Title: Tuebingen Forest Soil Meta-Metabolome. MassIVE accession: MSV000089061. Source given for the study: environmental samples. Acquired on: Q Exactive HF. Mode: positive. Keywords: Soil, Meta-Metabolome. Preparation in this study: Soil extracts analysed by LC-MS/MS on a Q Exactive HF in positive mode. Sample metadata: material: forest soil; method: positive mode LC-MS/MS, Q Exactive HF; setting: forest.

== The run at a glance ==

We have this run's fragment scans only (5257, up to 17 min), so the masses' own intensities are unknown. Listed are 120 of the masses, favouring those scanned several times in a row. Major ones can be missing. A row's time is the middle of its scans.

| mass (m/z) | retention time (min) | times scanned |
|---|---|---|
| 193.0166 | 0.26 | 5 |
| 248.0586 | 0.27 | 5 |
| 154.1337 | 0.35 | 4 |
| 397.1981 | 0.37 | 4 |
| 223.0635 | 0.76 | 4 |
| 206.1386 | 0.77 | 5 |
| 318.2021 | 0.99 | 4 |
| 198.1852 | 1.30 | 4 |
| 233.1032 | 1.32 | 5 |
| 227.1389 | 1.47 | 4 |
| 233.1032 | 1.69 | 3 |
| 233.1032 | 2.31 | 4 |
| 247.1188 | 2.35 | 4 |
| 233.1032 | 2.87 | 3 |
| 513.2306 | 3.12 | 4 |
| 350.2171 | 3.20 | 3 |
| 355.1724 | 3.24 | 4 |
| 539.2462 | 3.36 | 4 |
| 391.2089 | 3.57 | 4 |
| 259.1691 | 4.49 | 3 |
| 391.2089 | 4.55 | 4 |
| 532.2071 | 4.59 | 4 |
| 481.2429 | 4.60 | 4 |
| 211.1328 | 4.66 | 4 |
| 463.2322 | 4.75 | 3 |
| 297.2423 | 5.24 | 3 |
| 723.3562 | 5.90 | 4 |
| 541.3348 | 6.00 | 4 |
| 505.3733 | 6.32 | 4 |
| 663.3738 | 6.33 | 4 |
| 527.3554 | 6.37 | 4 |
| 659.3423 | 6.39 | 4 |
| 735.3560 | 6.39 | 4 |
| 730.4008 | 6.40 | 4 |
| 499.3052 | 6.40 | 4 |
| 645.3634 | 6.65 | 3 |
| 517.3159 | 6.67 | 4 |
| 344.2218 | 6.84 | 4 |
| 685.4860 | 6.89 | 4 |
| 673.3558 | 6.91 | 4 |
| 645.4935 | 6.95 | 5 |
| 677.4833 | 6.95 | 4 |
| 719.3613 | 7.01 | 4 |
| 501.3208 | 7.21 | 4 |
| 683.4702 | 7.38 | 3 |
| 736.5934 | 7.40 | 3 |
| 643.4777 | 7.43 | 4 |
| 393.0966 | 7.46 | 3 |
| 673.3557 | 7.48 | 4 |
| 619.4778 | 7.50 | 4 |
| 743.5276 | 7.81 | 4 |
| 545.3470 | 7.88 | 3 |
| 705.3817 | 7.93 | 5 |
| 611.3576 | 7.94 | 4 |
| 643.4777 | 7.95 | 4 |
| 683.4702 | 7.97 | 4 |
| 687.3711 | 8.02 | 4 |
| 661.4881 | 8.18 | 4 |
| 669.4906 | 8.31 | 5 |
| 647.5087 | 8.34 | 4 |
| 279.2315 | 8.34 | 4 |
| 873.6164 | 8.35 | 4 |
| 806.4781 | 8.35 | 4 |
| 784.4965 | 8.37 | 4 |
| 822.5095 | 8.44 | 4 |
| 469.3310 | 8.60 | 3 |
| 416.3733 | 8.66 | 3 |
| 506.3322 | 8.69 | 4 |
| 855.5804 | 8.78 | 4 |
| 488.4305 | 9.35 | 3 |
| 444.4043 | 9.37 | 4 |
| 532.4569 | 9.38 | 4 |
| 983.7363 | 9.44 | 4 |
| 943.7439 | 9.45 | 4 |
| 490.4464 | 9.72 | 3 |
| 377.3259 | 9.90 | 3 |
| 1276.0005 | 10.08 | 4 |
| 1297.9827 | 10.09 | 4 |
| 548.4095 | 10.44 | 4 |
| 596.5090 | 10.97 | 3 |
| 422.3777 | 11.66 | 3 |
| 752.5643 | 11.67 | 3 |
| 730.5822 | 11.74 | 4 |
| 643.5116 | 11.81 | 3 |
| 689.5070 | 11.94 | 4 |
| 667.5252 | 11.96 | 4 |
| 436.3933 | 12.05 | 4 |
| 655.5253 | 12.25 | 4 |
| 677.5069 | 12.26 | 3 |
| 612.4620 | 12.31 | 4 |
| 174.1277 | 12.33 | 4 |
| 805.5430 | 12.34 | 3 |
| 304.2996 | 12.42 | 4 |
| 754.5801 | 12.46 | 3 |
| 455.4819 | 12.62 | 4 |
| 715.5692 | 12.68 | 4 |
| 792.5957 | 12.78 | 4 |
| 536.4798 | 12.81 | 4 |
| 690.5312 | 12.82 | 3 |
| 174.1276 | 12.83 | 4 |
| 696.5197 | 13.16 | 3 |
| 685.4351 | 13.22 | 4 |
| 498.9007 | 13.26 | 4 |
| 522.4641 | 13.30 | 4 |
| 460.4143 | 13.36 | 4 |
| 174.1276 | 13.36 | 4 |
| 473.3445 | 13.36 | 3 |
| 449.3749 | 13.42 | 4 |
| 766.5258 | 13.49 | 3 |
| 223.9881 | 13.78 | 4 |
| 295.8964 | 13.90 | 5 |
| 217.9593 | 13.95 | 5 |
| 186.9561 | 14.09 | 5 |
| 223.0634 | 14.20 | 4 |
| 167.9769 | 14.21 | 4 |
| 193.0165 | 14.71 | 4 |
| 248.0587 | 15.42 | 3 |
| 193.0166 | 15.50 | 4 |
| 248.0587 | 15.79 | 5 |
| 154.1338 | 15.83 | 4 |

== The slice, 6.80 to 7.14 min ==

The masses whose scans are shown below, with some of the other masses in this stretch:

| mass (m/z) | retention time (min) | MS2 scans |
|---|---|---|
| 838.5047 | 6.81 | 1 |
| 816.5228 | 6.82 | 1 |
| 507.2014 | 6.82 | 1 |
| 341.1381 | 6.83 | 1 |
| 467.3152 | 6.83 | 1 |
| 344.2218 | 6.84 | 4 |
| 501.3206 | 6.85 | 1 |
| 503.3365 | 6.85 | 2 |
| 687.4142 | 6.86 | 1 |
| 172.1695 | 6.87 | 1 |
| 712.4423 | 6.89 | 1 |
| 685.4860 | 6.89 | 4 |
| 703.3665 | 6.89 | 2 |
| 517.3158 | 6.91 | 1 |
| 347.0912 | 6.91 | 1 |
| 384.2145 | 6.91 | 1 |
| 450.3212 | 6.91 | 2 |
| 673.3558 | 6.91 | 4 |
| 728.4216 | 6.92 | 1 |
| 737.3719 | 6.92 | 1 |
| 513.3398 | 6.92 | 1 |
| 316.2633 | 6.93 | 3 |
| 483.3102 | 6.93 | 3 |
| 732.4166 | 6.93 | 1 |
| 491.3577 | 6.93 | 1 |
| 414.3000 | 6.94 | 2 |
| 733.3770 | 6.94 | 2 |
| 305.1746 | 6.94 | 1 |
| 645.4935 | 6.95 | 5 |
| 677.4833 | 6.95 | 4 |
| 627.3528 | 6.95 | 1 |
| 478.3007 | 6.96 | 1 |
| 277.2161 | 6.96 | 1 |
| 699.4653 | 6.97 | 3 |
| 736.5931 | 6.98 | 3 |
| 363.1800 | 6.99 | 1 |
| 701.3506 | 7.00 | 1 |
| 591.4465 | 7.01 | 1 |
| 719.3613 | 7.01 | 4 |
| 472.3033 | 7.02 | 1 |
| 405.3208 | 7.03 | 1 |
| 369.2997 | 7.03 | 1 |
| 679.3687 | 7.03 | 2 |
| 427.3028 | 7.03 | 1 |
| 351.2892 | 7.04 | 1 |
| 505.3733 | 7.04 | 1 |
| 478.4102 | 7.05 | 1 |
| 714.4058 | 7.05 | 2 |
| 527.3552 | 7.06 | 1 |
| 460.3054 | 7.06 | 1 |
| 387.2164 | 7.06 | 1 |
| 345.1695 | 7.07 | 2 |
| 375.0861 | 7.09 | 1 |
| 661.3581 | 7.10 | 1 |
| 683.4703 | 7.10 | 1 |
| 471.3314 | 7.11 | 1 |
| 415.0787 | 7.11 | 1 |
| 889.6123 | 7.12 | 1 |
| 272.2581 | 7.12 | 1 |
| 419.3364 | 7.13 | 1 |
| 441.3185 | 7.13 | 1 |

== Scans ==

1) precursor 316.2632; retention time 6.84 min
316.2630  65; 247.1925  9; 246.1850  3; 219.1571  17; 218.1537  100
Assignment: Ion formula probably C21H34NO+. (p = 0.79).
Peaks: 218.1537 C14H20NO+ | 316.2630 C21H34NO+ precursor

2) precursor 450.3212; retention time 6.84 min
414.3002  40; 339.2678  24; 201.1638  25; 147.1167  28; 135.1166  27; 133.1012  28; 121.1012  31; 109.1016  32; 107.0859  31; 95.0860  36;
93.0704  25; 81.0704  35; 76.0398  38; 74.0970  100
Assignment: Glycoursodeoxycholic acid, CC(CCC(=O)NCC(=O)O)C1CCC2C3C(O)CC4CC(O)CCC4(C)C3CCC12C or a close isomer (C26H43NO5, [M+H]+). (p = 0.94). Likely class: Steroids and steroid derivatives.
Peaks: 74.0970 C4H12N+ | 76.0398 C2H6NO2+ | 81.0704 C6H9+ | 93.0704 C7H9+ | 95.0860 C7H11+ | 107.0859 C8H11+ | 109.1016 C8H13+ | 201.1638 C15H21+ | 339.2678 C24H35O+ | 414.3002 C26H40NO3+
Possible structures for C26H43NO5 [M+H]+ (probability): Glycoursodeoxycholic acid, CC(CCC(=O)NCC(=O)O)C1CCC2C3C(O)CC4CC(O)CCC4(C)C3CCC12C: 34% | glycodeoxycholic acid, CC(CCC(=O)NCC(=O)O)C1CCC2C3CCC4CC(O)CCC4(C)C3CC(O)C12C: 10% | Glycohyodeoxycholic acid, CC(CCC(=O)NCC(=O)O)C1CCC2C3CC(O)C4CC(O)CCC4(C)C3CCC12C: 5% | something else: 51%

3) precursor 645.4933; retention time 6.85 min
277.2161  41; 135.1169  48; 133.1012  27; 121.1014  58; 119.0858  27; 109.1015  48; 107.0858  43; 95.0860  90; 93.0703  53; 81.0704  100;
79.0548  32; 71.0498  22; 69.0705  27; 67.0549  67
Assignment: Fragments with one fitting formula: 119.0858 C9H11+, 109.1015 C8H13+, 107.0858 C8H11+, 95.0860 C7H11+, 93.0703 C7H9+, 81.0704 C6H9+, 79.0548 C6H7+. No confident formula. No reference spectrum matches.

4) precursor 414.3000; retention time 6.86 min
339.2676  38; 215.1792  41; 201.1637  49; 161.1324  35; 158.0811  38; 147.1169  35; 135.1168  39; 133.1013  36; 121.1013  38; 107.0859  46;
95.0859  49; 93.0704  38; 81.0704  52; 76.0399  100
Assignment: Elutes with scan 2, and the two masses fit one molecule, C26H43NO5, as [M+H]+ there and [M+H-2H2O]+ here. The ion is then C26H40NO3+.
Peaks: 76.0399 C2H6NO2+ | 81.0704 C6H9+ | 93.0704 C7H9+ | 95.0859 C7H11+ | 107.0859 C8H11+ | 158.0811 C7H12NO3+ | 161.1324 C12H17+ | 201.1637 C15H21+ | 215.1792 C16H23+ | 339.2676 C24H35O+

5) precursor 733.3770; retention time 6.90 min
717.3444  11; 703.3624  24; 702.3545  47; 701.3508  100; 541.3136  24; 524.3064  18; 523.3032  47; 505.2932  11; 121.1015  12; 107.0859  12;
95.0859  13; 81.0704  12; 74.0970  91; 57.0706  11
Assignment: Mass differences fit CH4O to 701.3508. Fragments with one fitting formula: 107.0859 C8H11+, 95.0859 C7H11+, 81.0704 C6H9+. No confident formula. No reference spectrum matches.

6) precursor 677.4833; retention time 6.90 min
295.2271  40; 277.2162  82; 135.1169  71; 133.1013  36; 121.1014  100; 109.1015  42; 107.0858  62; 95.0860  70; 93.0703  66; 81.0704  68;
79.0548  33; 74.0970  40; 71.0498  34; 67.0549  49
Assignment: Fragments with one fitting formula: 109.1015 C8H13+, 107.0858 C8H11+, 95.0860 C7H11+, 93.0703 C7H9+. No confident formula. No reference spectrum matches.

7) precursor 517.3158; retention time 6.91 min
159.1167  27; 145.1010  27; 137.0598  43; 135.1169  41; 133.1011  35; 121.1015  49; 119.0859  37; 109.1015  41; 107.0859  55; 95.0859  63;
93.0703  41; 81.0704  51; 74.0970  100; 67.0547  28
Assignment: Ion formula probably C30H45O7+. (p = 0.82).
Peaks: 67.0547 C5H7+ | 81.0704 C6H9+ | 93.0703 C7H9+ | 95.0859 C7H11+ | 107.0859 C8H11+ | 109.1015 C8H13+ | 119.0859 C9H11+ | 137.0598 C8H9O2+

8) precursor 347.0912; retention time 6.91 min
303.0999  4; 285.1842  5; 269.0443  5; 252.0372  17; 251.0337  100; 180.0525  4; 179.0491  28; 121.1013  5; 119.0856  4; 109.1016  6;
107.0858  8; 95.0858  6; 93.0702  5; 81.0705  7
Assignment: Tentative formulas, best first: C21H15O5+, score 0.77; C13H19N2O7S+, score 0.10. If C21H15O5+: fragment formulas: 269.0443 C15H9O5+, 179.0491 C13H7O+. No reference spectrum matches.

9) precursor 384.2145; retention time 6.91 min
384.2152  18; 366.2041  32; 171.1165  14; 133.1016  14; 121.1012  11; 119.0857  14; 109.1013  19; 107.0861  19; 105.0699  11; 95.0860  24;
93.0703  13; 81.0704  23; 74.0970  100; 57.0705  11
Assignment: Mass differences fit H2O to 366.2041. Fragments with one fitting formula: 119.0857 C9H11+, 109.1013 C8H13+, 105.0699 C8H9+, 95.0860 C7H11+, 93.0703 C7H9+, 81.0704 C6H9+. No confident formula. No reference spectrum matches.

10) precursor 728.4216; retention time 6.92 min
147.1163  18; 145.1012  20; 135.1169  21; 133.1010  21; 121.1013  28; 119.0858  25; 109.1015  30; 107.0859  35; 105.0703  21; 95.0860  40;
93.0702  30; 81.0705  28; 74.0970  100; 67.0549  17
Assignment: Ion formula probably C37H62NO13+. (p = 0.60).
Peaks: 67.0549 C5H7+ | 81.0705 C6H9+ | 93.0702 C7H9+ | 95.0860 C7H11+ | 105.0703 C8H9+ | 107.0859 C8H11+ | 109.1015 C8H13+ | 119.0858 C9H11+

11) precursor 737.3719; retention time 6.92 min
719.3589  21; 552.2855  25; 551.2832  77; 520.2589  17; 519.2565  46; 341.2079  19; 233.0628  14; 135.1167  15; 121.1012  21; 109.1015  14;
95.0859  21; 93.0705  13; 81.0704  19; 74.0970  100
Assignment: Fragments with one fitting formula: 109.1015 C8H13+, 95.0859 C7H11+, 81.0704 C6H9+. No confident formula. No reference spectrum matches.

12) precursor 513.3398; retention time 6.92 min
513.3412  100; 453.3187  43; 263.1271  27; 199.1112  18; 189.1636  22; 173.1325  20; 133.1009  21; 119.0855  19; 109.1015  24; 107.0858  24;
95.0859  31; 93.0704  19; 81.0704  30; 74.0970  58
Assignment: Mass differences fit C2H4O2 to 453.3187. Fragments with one fitting formula: 173.1325 C13H17+, 119.0855 C9H11+, 109.1015 C8H13+, 107.0858 C8H11+, 95.0859 C7H11+, 93.0704 C7H9+, 81.0704 C6H9+. No confident formula. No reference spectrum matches.

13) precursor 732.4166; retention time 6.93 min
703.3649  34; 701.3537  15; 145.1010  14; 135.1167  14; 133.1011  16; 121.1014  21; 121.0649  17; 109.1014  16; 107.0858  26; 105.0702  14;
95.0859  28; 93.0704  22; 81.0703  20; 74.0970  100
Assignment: Ion formula probably C36H62NO14+. This ion alone may not settle the call. (p = 0.74).
Peaks: 74.0970 C4H12N+ | 81.0703 C6H9+ | 93.0704 C7H9+ | 95.0859 C7H11+ | 105.0702 C8H9+ | 107.0858 C8H11+ | 109.1014 C8H13+ | 121.0649 C8H9O+

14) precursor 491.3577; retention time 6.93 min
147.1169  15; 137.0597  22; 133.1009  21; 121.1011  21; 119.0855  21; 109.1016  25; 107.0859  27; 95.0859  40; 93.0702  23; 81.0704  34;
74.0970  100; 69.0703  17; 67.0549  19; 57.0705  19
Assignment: Fragments with one fitting formula: 137.0597 C8H9O2+, 119.0855 C9H11+, 109.1016 C8H13+, 107.0859 C8H11+, 95.0859 C7H11+, 93.0702 C7H9+, 81.0704 C6H9+, 74.0970 C4H12N+, 69.0703 C5H9+. No confident formula. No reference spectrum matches.

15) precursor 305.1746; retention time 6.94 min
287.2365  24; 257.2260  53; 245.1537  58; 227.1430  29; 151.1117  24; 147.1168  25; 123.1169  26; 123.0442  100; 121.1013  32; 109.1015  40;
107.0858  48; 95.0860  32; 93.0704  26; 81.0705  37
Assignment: Ion formula probably C18H25O4+. (p = 0.84).
Peaks: 81.0705 C6H9+ | 93.0704 C7H9+ | 95.0860 C7H11+ | 107.0858 C8H11+ | 109.1015 C8H13+ | 123.0442 C7H7O2+ | 151.1117 C10H15O+ | 227.1430 C16H19O+ | 245.1537 C16H21O2+

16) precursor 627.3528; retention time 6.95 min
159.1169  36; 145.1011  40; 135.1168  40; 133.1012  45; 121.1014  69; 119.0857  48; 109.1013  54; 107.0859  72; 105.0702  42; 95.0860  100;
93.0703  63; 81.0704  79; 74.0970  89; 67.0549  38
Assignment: Fragments with one fitting formula: 119.0857 C9H11+, 109.1013 C8H13+, 107.0859 C8H11+, 105.0702 C8H9+, 95.0860 C7H11+, 93.0703 C7H9+, 81.0704 C6H9+. No confident formula. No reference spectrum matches.

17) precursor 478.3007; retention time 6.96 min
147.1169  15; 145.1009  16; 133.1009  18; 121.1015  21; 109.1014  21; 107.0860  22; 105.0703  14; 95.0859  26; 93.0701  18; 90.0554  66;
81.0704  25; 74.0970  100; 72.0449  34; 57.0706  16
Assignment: Fragments with one fitting formula: 109.1014 C8H13+, 107.0860 C8H11+, 105.0703 C8H9+, 95.0859 C7H11+, 93.0701 C7H9+, 90.0554 C3H8NO2+, 81.0704 C6H9+, 72.0449 C3H6NO+. No confident formula. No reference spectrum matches.

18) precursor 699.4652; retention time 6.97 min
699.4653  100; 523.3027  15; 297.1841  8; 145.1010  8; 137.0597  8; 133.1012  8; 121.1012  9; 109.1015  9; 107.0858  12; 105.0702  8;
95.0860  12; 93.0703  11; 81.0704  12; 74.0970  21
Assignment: Fragments with one fitting formula: 137.0597 C8H9O2+, 109.1015 C8H13+, 107.0858 C8H11+, 105.0702 C8H9+, 95.0860 C7H11+, 93.0703 C7H9+, 81.0704 C6H9+. No confident formula. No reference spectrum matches.

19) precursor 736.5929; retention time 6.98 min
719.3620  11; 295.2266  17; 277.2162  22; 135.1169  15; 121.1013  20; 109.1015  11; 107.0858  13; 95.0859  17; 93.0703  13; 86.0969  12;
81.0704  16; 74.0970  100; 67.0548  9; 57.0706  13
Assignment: Fragments with one fitting formula: 109.1015 C8H13+, 107.0858 C8H11+, 95.0859 C7H11+, 93.0703 C7H9+, 86.0969 C5H12N+. No confident formula. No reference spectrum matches.

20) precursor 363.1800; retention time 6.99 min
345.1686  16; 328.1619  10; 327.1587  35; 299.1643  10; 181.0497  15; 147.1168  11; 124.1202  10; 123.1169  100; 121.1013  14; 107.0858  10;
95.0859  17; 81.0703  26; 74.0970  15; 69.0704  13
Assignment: Ion C20H27O6+, likely [M+H]+ of C20H26O6; structure open. (p = 0.91).
Peaks: 69.0704 C5H9+ | 81.0703 C6H9+ | 95.0859 C7H11+ | 107.0858 C8H11+ | 181.0497 C9H9O4+ | 299.1643 C19H23O3+ | 327.1587 C20H23O4+

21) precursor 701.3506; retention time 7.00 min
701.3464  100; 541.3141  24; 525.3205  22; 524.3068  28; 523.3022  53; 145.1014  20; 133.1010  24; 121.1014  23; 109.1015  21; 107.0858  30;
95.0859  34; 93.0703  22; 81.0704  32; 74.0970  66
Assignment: Mass differences fit C6H8O6 to 525.3205. Fragments with one fitting formula: 109.1015 C8H13+, 107.0858 C8H11+, 95.0859 C7H11+, 93.0703 C7H9+, 81.0704 C6H9+. No confident formula. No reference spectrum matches.

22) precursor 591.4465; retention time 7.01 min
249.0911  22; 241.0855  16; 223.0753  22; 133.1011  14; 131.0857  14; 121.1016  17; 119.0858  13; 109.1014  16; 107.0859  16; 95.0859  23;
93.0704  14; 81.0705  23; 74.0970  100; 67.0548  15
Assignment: Fragments with one fitting formula: 119.0858 C9H11+, 109.1014 C8H13+, 107.0859 C8H11+, 95.0859 C7H11+, 93.0704 C7H9+. No confident formula. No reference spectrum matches.

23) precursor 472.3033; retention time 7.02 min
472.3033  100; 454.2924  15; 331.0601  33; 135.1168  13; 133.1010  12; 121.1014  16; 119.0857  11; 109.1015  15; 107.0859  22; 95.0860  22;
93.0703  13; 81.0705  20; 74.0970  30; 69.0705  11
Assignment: Composition C26H43NNaO5+; not identified further. (p = 0.91). Likely class: Steroids and steroid derivatives. This ion alone may not settle the call.
Peaks: 69.0705 C5H9+ | 74.0970 C4H12N+ | 81.0705 C6H9+ | 93.0703 C7H9+ | 95.0860 C7H11+ | 107.0859 C8H11+ | 109.1015 C8H13+ | 119.0857 C9H11+ | 454.2924 C26H41NNaO4+ | 472.3033 C26H43NNaO5+ precursor

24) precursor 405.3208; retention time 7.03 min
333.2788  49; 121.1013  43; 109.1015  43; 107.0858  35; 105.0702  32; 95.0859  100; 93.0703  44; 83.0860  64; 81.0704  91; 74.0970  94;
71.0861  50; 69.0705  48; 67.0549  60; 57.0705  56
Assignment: Fragments with one fitting formula: 109.1015 C8H13+, 107.0858 C8H11+, 105.0702 C8H9+, 95.0859 C7H11+, 93.0703 C7H9+, 83.0860 C6H11+, 81.0704 C6H9+. No confident formula. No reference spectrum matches.

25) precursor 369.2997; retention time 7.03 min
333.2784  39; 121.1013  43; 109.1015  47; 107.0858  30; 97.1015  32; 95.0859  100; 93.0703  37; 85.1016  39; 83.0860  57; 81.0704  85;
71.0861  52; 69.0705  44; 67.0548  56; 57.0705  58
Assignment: Composition C22H41O4+; not identified further. (p = 0.99).
Peaks: 57.0705 C4H9+ | 67.0548 C5H7+ | 69.0705 C5H9+ | 71.0861 C5H11+ | 81.0704 C6H9+ | 83.0860 C6H11+ | 85.1016 C6H13+ | 93.0703 C7H9+ | 95.0859 C7H11+ | 97.1015 C7H13+ | 107.0858 C8H11+ | 109.1015 C8H13+ | 333.2784 C22H37O2+

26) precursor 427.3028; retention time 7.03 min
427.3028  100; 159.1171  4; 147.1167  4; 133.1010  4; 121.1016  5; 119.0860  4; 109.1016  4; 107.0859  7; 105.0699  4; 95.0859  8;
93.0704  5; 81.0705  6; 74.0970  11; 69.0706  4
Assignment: Fragments with one fitting formula: 119.0860 C9H11+, 109.1016 C8H13+, 107.0859 C8H11+, 105.0699 C8H9+, 95.0859 C7H11+, 93.0704 C7H9+. No confident formula. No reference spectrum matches.

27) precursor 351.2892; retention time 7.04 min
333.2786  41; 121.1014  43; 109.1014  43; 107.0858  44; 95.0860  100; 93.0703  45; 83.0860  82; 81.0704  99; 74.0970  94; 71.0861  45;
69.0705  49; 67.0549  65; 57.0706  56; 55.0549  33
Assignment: Composition C22H39O3+; not identified further. (p = 1.00). Likely class: Glycerolipids.
Peaks: 55.0549 C4H7+ | 57.0706 C4H9+ | 67.0549 C5H7+ | 69.0705 C5H9+ | 71.0861 C5H11+ | 81.0704 C6H9+ | 83.0860 C6H11+ | 93.0703 C7H9+ | 95.0860 C7H11+ | 107.0858 C8H11+ | 109.1014 C8H13+ | 333.2786 C22H37O2+

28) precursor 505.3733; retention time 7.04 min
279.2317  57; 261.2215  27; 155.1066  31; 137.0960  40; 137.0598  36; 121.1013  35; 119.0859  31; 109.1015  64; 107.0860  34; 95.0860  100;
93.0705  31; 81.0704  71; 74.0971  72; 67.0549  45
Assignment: Fragments with one fitting formula: 155.1066 C9H15O2+, 137.0960 C9H13O+, 137.0598 C8H9O2+, 119.0859 C9H11+, 109.1015 C8H13+, 107.0860 C8H11+, 95.0860 C7H11+, 81.0704 C6H9+. No confident formula. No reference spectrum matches.

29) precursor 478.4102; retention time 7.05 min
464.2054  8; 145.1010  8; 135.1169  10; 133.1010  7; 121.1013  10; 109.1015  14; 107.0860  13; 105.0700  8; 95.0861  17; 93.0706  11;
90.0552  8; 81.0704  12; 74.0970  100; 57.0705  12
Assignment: Fragments with one fitting formula: 109.1015 C8H13+, 107.0860 C8H11+, 105.0700 C8H9+, 90.0552 C3H8NO2+, 81.0704 C6H9+. No confident formula. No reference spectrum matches.

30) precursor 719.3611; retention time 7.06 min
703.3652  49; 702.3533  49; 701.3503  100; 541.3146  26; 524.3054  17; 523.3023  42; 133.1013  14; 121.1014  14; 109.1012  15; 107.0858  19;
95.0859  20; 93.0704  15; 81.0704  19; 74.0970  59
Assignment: Ion C36H56NaO13+, likely [M+Na]+ of C36H56O13; structure open. This ion alone may not settle the call. (p = 0.73).
Peaks: 81.0704 C6H9+ | 93.0704 C7H9+ | 95.0859 C7H11+ | 107.0858 C8H11+ | 109.1012 C8H13+ | 523.3023 C30H44NaO6+ | 541.3146 C30H46NaO7+ | 701.3503 C36H54NaO12+

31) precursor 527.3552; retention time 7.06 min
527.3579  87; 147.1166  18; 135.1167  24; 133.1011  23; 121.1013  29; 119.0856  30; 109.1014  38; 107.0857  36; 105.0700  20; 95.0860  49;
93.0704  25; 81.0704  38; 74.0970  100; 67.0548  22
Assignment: Fragments with one fitting formula: 119.0856 C9H11+, 109.1014 C8H13+, 107.0857 C8H11+, 105.0700 C8H9+, 95.0860 C7H11+, 93.0704 C7H9+, 81.0704 C6H9+. No confident formula. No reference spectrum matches.

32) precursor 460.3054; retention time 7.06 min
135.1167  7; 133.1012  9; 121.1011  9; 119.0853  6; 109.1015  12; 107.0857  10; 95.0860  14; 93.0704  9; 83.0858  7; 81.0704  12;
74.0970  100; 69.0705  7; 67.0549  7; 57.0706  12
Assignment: Ion formula probably C27H42NO5+. This scan alone may not settle the call. (p = 0.75).
Peaks: 57.0706 C4H9+ | 67.0549 C5H7+ | 69.0705 C5H9+ | 74.0970 C4H12N+ | 81.0704 C6H9+ | 83.0858 C6H11+ | 93.0704 C7H9+ | 95.0860 C7H11+ | 107.0857 C8H11+ | 109.1015 C8H13+ | 119.0853 C9H11+

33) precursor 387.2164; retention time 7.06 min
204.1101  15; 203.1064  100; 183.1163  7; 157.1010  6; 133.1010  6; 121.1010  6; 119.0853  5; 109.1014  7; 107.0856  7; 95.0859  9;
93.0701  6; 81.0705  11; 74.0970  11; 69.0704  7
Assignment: Ion C23H31O5+, likely [M+H]+ of C23H30O5; structure open. (p = 0.89).
Peaks: 69.0704 C5H9+ | 81.0705 C6H9+ | 93.0701 C7H9+ | 95.0859 C7H11+ | 107.0856 C8H11+ | 109.1014 C8H13+ | 119.0853 C9H11+ | 157.1010 C12H13+ | 183.1163 C14H15+ | 203.1064 C13H15O2+

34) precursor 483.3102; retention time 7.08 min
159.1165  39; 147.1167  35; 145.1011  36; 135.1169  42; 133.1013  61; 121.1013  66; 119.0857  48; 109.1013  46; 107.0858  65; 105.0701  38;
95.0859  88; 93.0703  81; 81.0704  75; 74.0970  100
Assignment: Ion formula probably C30H43O5+. This ion alone may not settle the call. (p = 0.81).
Peaks: 81.0704 C6H9+ | 93.0703 C7H9+ | 95.0859 C7H11+ | 105.0701 C8H9+ | 107.0858 C8H11+ | 109.1013 C8H13+ | 119.0857 C9H11+

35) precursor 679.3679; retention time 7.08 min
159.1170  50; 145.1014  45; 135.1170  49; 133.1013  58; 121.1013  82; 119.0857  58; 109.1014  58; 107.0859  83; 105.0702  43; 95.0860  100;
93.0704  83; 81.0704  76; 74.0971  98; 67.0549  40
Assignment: Ion formula probably C36H55O12+. (p = 0.65).
Peaks: 67.0549 C5H7+ | 81.0704 C6H9+ | 93.0704 C7H9+ | 95.0860 C7H11+ | 105.0702 C8H9+ | 107.0859 C8H11+ | 109.1014 C8H13+ | 119.0857 C9H11+

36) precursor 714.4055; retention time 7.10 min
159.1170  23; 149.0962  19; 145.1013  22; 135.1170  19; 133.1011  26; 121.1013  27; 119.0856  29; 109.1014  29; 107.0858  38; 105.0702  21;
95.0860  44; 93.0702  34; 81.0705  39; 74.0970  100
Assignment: Elutes with scan 30, and together they fit one molecule, C36H56O13, as [M+Na]+ there and [M+NH4]+ here. That would make the ion C36H60NO13+.
Peaks: 81.0705 C6H9+ | 93.0702 C7H9+ | 95.0860 C7H11+ | 105.0702 C8H9+ | 107.0858 C8H11+ | 109.1014 C8H13+ | 119.0856 C9H11+ | 149.0962 C10H13O+

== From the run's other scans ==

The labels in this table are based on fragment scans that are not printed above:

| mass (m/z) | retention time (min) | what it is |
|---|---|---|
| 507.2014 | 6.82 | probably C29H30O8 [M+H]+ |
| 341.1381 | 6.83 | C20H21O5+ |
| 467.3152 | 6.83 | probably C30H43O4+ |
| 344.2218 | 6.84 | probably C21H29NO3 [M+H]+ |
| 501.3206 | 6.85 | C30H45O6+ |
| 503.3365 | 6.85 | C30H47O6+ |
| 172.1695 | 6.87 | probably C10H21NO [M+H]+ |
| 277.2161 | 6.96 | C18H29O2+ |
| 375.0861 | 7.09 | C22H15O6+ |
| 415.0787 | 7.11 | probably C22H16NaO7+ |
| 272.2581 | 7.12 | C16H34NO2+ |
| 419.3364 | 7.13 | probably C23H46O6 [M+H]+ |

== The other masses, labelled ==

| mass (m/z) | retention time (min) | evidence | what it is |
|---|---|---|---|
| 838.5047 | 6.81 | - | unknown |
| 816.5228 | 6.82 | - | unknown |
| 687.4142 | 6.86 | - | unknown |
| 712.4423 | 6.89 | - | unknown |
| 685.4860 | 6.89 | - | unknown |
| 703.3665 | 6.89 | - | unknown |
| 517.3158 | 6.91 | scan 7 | tentatively C30H45O7+ |
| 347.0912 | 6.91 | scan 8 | unknown |
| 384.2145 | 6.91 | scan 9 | unknown |
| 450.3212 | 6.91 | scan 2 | Glycoursodeoxycholic acid or an isomer, C26H43NO5 [M+H]+ |
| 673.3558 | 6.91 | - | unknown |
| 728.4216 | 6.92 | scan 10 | tentatively C37H62NO13+ |
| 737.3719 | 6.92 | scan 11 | unknown |
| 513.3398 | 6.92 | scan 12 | unknown |
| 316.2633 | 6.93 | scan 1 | tentatively C21H34NO+ |
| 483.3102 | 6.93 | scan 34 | tentatively C30H43O5+ |
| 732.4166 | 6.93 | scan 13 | tentatively C36H62NO14+ |
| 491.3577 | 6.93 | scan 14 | unknown |
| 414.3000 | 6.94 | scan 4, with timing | probably [M+H-2H2O]+ of the molecule that gives 450.3212 (Glycoursodeoxycholic acid or an isomer) |
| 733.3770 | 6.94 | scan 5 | unknown |
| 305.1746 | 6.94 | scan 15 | tentatively C18H25O4+ |
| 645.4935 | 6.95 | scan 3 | unknown |
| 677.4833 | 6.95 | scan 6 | unknown |
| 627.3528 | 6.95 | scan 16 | unknown |
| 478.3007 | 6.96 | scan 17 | unknown |
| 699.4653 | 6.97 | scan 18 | unknown |
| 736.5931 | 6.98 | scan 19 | unknown |
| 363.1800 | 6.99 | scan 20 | probably C20H26O6 [M+H]+ |
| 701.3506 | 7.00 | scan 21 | unknown |
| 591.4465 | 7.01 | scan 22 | unknown |
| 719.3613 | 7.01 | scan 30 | probably C36H56O13 [M+Na]+ |
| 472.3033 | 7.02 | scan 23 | probably C26H43NNaO5+ |
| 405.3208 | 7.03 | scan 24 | unknown |
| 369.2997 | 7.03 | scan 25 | C22H41O4+ |
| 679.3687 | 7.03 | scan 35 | tentatively C36H55O12+ |
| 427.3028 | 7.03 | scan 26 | unknown |
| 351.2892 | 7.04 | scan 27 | C22H39O3+ |
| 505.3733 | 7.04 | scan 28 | unknown |
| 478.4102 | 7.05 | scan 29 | unknown |
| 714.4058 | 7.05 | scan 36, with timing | probably [M+NH4]+ of the molecule that gives 719.3613 (C36H56O13) |
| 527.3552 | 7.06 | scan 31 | unknown |
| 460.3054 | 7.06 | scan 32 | tentatively C27H42NO5+ |
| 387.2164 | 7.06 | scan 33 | probably C23H30O5 [M+H]+ |
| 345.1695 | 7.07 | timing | probably [M+H-H2O]+ of the molecule that gives 363.1800 (C20H26O6) |
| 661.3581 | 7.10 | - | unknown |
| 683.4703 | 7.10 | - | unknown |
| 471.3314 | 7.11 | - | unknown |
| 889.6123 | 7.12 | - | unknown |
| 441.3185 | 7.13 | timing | probably [M+Na]+ of the molecule that gives 419.3364 (C23H46O6) |

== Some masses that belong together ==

- At 6.91 min, 2 masses probably come from one molecule, Glycoursodeoxycholic acid or an isomer (C26H43NO5): 450.3212 [M+H]+ and 414.3000 [M+H-2H2O]+.
- At 6.99 min, 2 masses probably come from one molecule, C20H26O6: 363.1800 [M+H]+ and 345.1695 [M+H-H2O]+.
- At 7.01 min, 2 masses probably come from one molecule, C36H56O13: 719.3613 [M+Na]+ and 714.4058 [M+NH4]+.
- At 7.13 min, 2 masses probably come from one molecule, C23H46O6: 419.3364 [M+H]+ and 441.3185 [M+Na]+.